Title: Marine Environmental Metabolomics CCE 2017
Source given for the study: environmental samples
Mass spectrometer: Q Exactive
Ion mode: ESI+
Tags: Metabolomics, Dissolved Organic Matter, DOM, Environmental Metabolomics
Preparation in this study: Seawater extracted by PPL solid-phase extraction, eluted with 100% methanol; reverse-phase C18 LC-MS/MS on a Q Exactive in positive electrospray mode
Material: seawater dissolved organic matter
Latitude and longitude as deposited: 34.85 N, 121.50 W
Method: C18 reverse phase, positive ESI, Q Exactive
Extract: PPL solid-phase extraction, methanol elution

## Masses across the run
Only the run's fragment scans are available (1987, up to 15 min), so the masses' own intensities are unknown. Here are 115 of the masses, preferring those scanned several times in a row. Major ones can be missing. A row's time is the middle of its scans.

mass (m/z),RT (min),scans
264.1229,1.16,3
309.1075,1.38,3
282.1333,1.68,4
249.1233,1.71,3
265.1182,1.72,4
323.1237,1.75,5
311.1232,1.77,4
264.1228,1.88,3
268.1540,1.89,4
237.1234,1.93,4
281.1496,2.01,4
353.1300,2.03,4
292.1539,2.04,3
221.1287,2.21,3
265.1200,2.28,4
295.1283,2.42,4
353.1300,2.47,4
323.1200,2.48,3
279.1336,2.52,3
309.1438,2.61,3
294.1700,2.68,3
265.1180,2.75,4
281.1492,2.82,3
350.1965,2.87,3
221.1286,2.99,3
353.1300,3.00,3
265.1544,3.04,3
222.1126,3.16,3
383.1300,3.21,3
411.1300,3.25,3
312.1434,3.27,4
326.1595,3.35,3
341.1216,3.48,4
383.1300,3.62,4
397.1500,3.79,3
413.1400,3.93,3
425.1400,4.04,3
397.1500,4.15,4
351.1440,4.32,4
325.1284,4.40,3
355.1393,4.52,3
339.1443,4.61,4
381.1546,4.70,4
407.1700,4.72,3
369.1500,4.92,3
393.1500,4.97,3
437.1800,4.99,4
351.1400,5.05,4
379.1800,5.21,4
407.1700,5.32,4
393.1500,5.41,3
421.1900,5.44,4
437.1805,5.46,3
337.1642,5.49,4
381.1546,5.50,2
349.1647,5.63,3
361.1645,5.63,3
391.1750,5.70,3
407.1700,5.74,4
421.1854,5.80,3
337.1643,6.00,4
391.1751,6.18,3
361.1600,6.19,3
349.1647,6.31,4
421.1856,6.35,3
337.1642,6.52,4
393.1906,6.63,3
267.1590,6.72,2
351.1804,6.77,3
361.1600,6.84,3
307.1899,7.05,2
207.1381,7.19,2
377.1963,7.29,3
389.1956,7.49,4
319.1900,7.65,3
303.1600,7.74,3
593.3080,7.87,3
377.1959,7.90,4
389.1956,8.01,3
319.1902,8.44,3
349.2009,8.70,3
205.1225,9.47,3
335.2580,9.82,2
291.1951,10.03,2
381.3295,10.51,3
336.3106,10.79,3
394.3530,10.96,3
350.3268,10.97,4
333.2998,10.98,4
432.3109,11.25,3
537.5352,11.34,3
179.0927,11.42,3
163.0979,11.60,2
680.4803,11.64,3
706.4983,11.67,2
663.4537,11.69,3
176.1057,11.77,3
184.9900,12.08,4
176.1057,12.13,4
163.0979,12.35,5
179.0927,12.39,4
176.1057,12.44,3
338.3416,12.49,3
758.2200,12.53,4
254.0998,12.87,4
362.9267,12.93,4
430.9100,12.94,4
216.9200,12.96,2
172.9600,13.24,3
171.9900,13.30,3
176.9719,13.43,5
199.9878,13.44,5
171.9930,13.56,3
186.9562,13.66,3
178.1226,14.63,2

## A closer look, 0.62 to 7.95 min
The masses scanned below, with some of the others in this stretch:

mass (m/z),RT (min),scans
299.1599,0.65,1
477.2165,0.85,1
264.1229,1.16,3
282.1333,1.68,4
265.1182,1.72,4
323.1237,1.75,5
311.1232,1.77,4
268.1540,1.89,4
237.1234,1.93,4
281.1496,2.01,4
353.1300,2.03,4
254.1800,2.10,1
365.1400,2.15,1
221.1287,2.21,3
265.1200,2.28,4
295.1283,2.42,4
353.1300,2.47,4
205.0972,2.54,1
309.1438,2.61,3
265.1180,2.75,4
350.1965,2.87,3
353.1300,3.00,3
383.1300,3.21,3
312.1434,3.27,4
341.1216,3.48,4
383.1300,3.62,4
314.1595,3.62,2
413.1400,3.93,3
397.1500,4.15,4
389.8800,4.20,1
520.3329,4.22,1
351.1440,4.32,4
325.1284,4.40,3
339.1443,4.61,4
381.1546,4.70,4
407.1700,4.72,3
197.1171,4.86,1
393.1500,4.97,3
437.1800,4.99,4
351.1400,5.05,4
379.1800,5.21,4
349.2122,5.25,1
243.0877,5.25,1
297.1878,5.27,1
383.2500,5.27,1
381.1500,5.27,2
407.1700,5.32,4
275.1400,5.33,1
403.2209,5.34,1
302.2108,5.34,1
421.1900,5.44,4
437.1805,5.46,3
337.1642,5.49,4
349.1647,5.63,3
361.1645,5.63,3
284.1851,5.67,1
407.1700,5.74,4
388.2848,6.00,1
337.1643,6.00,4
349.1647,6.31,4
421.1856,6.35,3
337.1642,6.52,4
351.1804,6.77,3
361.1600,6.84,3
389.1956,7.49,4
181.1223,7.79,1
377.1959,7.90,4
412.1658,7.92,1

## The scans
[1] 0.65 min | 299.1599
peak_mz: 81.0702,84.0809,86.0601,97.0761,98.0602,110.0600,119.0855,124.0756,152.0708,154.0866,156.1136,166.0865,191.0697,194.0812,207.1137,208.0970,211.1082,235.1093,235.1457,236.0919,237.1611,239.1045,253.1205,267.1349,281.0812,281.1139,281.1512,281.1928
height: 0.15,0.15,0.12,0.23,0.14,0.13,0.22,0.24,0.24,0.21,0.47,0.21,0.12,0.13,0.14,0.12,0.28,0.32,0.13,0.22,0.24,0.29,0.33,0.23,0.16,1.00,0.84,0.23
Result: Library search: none. No confident formula. Small ions: 156.1136 C7H14N3O+, 154.0866 C8H12NO2+, 152.0708 C8H10NO2+, 124.0756 C7H10NO+, 119.0855 C9H11+, 110.0600 C6H8NO+, 98.0602 C5H8NO+, 97.0761 C5H9N2+, 86.0601 C4H8NO+, 84.0809 C5H10N+, 81.0702 C6H9+.

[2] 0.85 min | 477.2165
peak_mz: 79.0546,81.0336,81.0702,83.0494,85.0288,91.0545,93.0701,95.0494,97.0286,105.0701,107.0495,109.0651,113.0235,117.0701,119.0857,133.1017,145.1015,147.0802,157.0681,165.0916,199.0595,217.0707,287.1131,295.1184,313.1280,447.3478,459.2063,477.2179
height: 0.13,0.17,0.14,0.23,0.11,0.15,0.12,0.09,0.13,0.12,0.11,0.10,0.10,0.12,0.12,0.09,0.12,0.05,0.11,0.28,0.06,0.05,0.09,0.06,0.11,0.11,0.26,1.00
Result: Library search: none. No confident formula. Small ions: 165.0916 C10H13O2+, 119.0857 C9H11+, 117.0701 C9H9+, 113.0235 C5H5O3+, 109.0651 C7H9O+, 107.0495 C7H7O+, 105.0701 C8H9+, 97.0286 C5H5O2+, 95.0494 C6H7O+, 93.0701 C7H9+, 91.0545 C7H7+, 85.0288 C4H5O2+, 83.0494 C5H7O+, 81.0702 C6H9+, 81.0336 C5H5O+, 79.0546 C6H7+. Possible markers: 91.0545 (benzyl or tropylium).

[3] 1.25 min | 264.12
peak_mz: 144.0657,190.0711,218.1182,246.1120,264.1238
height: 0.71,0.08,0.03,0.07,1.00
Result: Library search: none. No confident formula. Small ions: 144.0657 C6H10NO3+.

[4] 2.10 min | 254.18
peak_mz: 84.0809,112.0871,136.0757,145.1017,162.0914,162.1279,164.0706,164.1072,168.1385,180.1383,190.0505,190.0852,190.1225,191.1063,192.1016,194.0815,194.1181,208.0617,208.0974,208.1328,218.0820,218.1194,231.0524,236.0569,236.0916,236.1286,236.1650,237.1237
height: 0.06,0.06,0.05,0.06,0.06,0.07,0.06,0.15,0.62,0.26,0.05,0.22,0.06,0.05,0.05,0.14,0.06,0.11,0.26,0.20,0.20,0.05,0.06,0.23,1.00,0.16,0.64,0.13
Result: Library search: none. No confident formula.

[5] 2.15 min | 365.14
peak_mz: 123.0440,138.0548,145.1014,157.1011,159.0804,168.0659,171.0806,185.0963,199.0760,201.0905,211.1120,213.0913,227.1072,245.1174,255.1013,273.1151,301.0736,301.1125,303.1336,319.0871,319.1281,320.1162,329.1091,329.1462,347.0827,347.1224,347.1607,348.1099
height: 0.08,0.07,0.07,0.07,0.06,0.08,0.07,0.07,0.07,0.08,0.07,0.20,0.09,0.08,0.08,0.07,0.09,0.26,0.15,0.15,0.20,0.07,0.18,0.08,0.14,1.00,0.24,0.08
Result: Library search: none. No confident formula. Small ions: 168.0659 C8H10NO3+, 138.0548 C7H8NO2+, 123.0440 C7H7O2+.

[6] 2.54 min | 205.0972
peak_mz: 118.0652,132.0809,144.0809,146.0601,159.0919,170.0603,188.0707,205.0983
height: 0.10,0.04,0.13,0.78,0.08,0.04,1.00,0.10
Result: [M+H]+, C11H12N2O2, O=C(O)C(N)Cc1c[nH]c2ccccc12, Tryptophan [level 2] The isomer O=C(O)CNCc1c[nH]c2ccccc12 fits about as well. Compound class: Indoles and derivatives.
Peaks: 118.0652 C8H8N+ | 132.0809 C9H10N+ | 144.0809 C10H10N+ | 146.0601 C9H8NO+ | 159.0919 C10H11N2+ | 170.0603 C11H8NO+ | 188.0707 C11H10NO2+ | 205.0983 precursor

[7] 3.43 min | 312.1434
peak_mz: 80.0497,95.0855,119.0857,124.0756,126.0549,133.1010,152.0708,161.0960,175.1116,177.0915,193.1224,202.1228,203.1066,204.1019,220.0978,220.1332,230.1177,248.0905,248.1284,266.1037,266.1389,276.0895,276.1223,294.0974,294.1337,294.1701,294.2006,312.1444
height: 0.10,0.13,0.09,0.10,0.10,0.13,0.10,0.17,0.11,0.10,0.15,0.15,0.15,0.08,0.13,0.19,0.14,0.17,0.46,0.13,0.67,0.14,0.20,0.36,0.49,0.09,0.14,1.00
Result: C15H21NO6, [M+H]+: 3-Pyrrolidineacetic acid, 2-carboxy-4-[(1Z,3E,5R)-5-carboxy-1-methyl-1,3-hexadien-1-yl]-, (2S,3S,4S)- or an isomer (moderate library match). CC(=CC=CC(C)C(=O)O)C1CNC(C(=O)O)C1CC(=O)O. Compound class: Organic acids and derivatives > Carboxylic acids and derivatives.
Peaks: 80.0497 C5H6N+ | 95.0855 C7H11+ | 119.0857 C9H11+ | 126.0549 C6H8NO2+ | 152.0708 C8H10NO2+ | 161.0960 C11H13O+ | 175.1116 C12H15O+ | 177.0915 C11H13O2+ | 193.1224 C12H17O2+ | 202.1228 C13H16NO+ | 203.1066 C13H15O2+ | 220.1332 C13H18NO2+ | 230.1177 C14H16NO2+ | 248.1284 C14H18NO3+ | 266.1389 C14H20NO4+ | 276.1223 C15H18NO4+ | 294.1337 C15H20NO5+ | 312.1444 precursor

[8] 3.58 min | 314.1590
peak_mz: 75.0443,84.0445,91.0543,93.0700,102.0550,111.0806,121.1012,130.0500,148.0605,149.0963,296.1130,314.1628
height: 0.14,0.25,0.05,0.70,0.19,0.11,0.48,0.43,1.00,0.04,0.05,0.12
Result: C15H23NO6, [M+H]+, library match (level 2). SMILES CC(=CCNC(CCC(=O)O)C(=O)O)CCC=C(C)C(=O)O No standard was run, so an isomer is possible.
Peaks: 75.0443 C3H7O2+ | 84.0445 C4H6NO+ | 91.0543 C7H7+ | 93.0700 C7H9+ | 102.0550 C4H8NO2+ | 111.0806 C7H11O+ | 121.1012 C9H13+ | 130.0500 C5H8NO3+ | 148.0605 C5H10NO4+ (*NC(CCC(=O)O)C(=O)O) | 149.0963 C10H13O+ | 314.1628 precursor

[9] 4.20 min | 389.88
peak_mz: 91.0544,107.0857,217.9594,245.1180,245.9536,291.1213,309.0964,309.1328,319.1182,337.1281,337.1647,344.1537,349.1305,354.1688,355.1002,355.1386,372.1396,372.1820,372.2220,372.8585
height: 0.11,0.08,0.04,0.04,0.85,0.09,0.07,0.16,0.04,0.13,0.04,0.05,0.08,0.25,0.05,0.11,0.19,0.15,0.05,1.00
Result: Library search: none. No confident formula. Small ions: 107.0857 C8H11+, 91.0544 C7H7+.

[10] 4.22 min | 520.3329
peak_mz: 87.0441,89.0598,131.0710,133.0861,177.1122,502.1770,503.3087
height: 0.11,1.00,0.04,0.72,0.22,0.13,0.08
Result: Tentative: undecaethylene glycol (C22H46O12, [M+NH4]+), OCCOCCOCCOCCOCCOCCOCCOCCOCCOCCOCCO, or a close isomer. Class: Organic oxygen compounds > Organooxygen compounds.
Peaks: 87.0441 C4H7O2+ | 89.0598 C4H9O2+ | 131.0710 C6H11O3+ | 177.1122 C8H17O4+ | 503.3087 C22H47O12+

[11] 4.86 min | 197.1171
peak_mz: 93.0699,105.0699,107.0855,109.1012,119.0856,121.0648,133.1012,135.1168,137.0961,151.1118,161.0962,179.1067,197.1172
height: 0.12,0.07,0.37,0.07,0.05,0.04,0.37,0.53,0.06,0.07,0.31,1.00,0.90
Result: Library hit: Loliolide; C11H16O3; [M+H]+; CC1(C)CC(O)CC2(C)OC(=O)C=C12. Belongs to Organoheterocyclic compounds / Benzofurans.
Peaks: 93.0699 C7H9+ | 105.0699 C8H9+ | 107.0855 C8H11+ | 109.1012 C8H13+ | 119.0856 C9H11+ | 121.0648 C8H9O+ | 135.1168 C10H15+ | 137.0961 C9H13O+ | 151.1118 C10H15O+ | 161.0962 C11H13O+ | 179.1067 C11H15O2+ | 197.1172 precursor

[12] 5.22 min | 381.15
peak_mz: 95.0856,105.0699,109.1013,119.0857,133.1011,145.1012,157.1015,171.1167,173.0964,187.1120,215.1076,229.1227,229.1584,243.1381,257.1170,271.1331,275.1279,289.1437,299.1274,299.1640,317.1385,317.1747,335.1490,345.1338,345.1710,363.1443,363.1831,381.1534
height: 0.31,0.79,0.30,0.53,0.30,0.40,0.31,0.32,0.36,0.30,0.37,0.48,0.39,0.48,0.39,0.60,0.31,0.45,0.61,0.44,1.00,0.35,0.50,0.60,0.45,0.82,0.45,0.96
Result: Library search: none. No confident formula. Small ions: 171.1167 C13H15+, 119.0857 C9H11+, 109.1013 C8H13+, 105.0699 C8H9+, 95.0856 C7H11+.

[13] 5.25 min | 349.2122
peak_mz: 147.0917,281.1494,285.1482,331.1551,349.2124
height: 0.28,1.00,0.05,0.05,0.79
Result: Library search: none. No confident formula. Small ions: 147.0917 C9H11N2+.

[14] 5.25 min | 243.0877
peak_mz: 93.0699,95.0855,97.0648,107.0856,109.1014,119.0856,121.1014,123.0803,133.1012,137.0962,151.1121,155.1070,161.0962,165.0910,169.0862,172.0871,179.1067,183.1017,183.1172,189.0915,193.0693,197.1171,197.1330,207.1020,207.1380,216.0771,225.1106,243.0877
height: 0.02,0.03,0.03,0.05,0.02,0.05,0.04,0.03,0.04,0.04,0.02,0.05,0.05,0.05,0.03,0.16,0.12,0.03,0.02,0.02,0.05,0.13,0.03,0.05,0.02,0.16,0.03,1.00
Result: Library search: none. No confident formula. Small ions: 172.0871 C10H10N3+, 155.1070 C9H15O2+, 137.0962 C9H13O+, 123.0803 C8H11O+, 121.1014 C9H13+, 119.0856 C9H11+, 109.1014 C8H13+, 107.0856 C8H11+, 97.0648 C6H9O+, 95.0855 C7H11+, 93.0699 C7H9+.

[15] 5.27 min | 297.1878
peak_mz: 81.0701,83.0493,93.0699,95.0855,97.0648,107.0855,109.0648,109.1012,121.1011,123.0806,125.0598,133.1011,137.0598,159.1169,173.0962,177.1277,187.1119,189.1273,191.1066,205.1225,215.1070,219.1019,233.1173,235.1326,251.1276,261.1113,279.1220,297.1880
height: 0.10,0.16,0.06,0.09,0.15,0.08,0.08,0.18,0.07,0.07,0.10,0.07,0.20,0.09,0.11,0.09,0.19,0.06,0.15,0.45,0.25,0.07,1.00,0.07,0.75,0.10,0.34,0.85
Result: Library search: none. No confident formula. Small ions: 125.0598 C7H9O2+, 123.0806 C8H11O+, 121.1011 C9H13+, 109.1012 C8H13+, 109.0648 C7H9O+, 107.0855 C8H11+, 97.0648 C6H9O+, 95.0855 C7H11+, 93.0699 C7H9+, 83.0493 C5H7O+, 81.0701 C6H9+.

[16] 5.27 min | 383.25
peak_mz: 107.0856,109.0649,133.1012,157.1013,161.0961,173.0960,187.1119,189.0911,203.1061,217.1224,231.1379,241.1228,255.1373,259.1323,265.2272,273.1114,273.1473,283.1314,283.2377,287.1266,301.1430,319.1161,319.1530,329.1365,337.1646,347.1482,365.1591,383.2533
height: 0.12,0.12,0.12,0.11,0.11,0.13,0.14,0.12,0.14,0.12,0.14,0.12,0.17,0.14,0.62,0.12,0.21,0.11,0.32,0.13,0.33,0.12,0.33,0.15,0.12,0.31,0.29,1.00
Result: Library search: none. No confident formula. Small ions: 109.0649 C7H9O+, 107.0856 C8H11+.

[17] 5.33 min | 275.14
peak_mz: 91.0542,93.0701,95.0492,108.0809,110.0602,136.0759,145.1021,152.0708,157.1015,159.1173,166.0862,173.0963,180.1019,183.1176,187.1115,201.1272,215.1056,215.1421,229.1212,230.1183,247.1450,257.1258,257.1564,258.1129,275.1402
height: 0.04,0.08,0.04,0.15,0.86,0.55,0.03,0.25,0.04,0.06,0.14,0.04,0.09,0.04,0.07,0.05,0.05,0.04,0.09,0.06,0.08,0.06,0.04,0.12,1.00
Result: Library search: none. No confident formula. Small ions: 152.0708 C8H10NO2+, 136.0759 C8H10NO+, 110.0602 C6H8NO+, 108.0809 C7H10N+, 93.0701 C7H9+. Possible markers: 136.0759 (tyrosine immonium).

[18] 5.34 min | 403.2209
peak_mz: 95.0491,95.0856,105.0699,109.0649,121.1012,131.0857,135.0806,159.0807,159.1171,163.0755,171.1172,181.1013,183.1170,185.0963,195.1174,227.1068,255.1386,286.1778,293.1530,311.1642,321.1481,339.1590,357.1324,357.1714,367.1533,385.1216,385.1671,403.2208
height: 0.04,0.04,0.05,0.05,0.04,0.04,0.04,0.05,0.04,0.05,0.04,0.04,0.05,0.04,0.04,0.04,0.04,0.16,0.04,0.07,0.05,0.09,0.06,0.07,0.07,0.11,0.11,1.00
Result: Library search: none. No confident formula. Small ions: 171.1172 C13H15+, 135.0806 C9H11O+, 131.0857 C10H11+, 121.1012 C9H13+, 109.0649 C7H9O+, 105.0699 C8H9+, 95.0856 C7H11+, 95.0491 C6H7O+.

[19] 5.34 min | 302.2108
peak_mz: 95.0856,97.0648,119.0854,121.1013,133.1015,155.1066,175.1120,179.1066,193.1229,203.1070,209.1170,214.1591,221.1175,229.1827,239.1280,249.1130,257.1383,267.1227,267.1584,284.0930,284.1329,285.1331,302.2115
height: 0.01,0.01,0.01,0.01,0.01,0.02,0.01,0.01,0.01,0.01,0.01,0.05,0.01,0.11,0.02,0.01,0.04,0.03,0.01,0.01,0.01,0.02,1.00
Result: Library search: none. No confident formula. Small ions: 155.1066 C9H15O2+, 121.1013 C9H13+, 119.0854 C9H11+, 97.0648 C6H9O+, 95.0856 C7H11+.

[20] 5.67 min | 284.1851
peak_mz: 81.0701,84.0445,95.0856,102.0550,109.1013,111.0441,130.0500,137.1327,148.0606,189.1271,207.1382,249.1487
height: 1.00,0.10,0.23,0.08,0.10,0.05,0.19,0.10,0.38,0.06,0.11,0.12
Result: Level 3: C15H26NO4 | [M]+ | N-geranyl-L-glutamic acid or isomer | CC(C)=CCCC(C)=CC[NH2+]C(CCC(=O)O)C(=O)O. Belongs to Organic acids and derivatives > Carboxylic acids and derivatives.
Peaks: 81.0701 C6H9+ | 84.0445 C4H6NO+ | 95.0856 C7H11+ | 102.0550 C4H8NO2+ | 109.1013 C8H13+ | 130.0500 C5H8NO3+ | 137.1327 C10H17+ | 148.0606 C5H10NO4+

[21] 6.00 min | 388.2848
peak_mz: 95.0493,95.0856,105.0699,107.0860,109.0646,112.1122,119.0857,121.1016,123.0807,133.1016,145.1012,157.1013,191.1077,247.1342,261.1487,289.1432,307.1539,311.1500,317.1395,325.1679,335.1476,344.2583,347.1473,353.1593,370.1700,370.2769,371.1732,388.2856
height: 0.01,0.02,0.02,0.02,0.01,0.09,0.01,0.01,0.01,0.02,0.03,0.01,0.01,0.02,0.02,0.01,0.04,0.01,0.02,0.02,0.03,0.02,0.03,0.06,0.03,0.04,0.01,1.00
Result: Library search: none. No confident formula. Small ions: 123.0807 C8H11O+, 121.1016 C9H13+, 119.0857 C9H11+, 112.1122 C7H14N+, 107.0860 C8H11+, 105.0699 C8H9+, 95.0856 C7H11+, 95.0493 C6H7O+.

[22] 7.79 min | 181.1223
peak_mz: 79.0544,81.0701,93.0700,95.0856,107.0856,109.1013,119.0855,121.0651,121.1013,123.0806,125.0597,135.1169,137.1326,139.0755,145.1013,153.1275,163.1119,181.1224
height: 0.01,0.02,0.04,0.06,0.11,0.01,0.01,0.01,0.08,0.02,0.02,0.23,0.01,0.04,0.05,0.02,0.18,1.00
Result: C11H16O2, seen as [M+H]+. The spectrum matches Dihydroactinidiolide, CC1(C)CCCC2(C)OC(=O)C=C12 (MSI level 2). Isomers are not excluded. Belongs to Organoheterocyclic compounds > Benzofurans.
Peaks: 79.0544 C6H7+ | 81.0701 C6H9+ | 93.0700 C7H9+ | 95.0856 C7H11+ | 107.0856 C8H11+ | 109.1013 C8H13+ | 119.0855 C9H11+ | 121.0651 C8H9O+ | 121.1013 C9H13+ | 123.0806 C8H11O+ | 125.0597 C7H9O2+ | 135.1169 C10H15+ | 137.1326 C10H17+ | 139.0755 C8H11O2+ | 153.1275 C10H17O+ | 163.1119 C11H15O+ | 181.1224 precursor

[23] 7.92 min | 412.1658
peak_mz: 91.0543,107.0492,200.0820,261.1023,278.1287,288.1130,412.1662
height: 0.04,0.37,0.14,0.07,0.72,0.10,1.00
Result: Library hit: Coelenteramide; C25H21N3O3; [M+H]+; N(=C(O)Cc1ccc(O)cc1)c1ncc(-c2ccc(O)cc2)nc1Cc1ccccc1. Belongs to Benzenoids / Benzene and substituted derivatives.
Peaks: 91.0543 C7H7+ benzyl/tropylium | 107.0492 C7H7O+ hydroxybenzyl | 200.0820 C11H10N3O+ | 261.1023 C17H13N2O+ (*c1ncc(-c2ccc(O)cc2)nc1Cc1ccccc1) | 278.1287 C17H16N3O+ | 288.1130 C18H14N3O+ | 412.1662 precursor

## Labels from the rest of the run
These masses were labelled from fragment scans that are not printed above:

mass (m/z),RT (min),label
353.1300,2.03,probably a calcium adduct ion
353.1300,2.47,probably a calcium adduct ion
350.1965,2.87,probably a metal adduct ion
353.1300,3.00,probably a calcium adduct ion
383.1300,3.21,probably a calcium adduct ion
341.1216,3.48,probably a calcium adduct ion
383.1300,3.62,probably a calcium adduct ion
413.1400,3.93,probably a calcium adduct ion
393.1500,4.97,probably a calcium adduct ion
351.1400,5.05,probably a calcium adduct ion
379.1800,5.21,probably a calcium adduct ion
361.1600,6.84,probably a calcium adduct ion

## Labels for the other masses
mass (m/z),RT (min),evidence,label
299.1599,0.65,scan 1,unassigned
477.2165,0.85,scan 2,unassigned
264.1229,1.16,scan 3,unassigned
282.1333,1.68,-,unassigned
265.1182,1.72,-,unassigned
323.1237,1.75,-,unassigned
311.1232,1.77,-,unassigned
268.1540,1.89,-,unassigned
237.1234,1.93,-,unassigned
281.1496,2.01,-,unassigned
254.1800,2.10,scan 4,unassigned
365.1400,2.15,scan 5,unassigned
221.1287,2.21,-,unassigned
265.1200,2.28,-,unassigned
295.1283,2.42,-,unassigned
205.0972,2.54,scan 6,"putatively Tryptophan or an isomer, C11H12N2O2 [M+H]+"
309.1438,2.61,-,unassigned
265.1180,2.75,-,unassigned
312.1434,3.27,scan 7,"tentatively 3-Pyrrolidineacetic acid, 2-carboxy-4-[(1Z,3E,5R)-5-carboxy-1-methyl-1,3-hexadien-1-yl]-, (2S,3S,4S)- or an isomer, C15H21NO6 [M+H]+"
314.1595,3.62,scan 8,"putatively CC(=CCNC(CCC(=O)O)C(=O)O)CCC=C(C)C(=O)O, C15H23NO6 [M+H]+"
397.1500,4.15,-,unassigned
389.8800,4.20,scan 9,unassigned
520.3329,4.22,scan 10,"tentatively undecaethylene glycol or an isomer, C22H46O12 [M+NH4]+, usually a lab contaminant"
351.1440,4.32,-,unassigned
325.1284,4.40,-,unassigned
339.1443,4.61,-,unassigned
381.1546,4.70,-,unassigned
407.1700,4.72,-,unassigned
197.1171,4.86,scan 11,"putatively Loliolide, C11H16O3 [M+H]+"
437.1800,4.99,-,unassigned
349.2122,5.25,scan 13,unassigned
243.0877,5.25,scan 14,unassigned
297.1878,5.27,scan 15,unassigned
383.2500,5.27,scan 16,unassigned
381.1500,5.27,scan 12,unassigned
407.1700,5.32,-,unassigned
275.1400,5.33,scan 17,unassigned
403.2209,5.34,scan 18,unassigned
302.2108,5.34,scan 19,unassigned
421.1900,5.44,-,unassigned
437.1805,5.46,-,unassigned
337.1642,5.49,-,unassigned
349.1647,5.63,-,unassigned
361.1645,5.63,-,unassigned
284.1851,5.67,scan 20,"tentatively N-geranyl-L-glutamic acid or an isomer, C15H26NO4 [M]+"
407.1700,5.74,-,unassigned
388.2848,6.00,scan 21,unassigned
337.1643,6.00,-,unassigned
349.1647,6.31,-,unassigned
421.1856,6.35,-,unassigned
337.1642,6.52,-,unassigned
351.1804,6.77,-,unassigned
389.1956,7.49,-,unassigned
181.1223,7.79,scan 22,"putatively Dihydroactinidiolide, C11H16O2 [M+H]+"
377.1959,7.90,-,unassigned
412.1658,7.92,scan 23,"putatively Coelenteramide, C25H21N3O3 [M+H]+"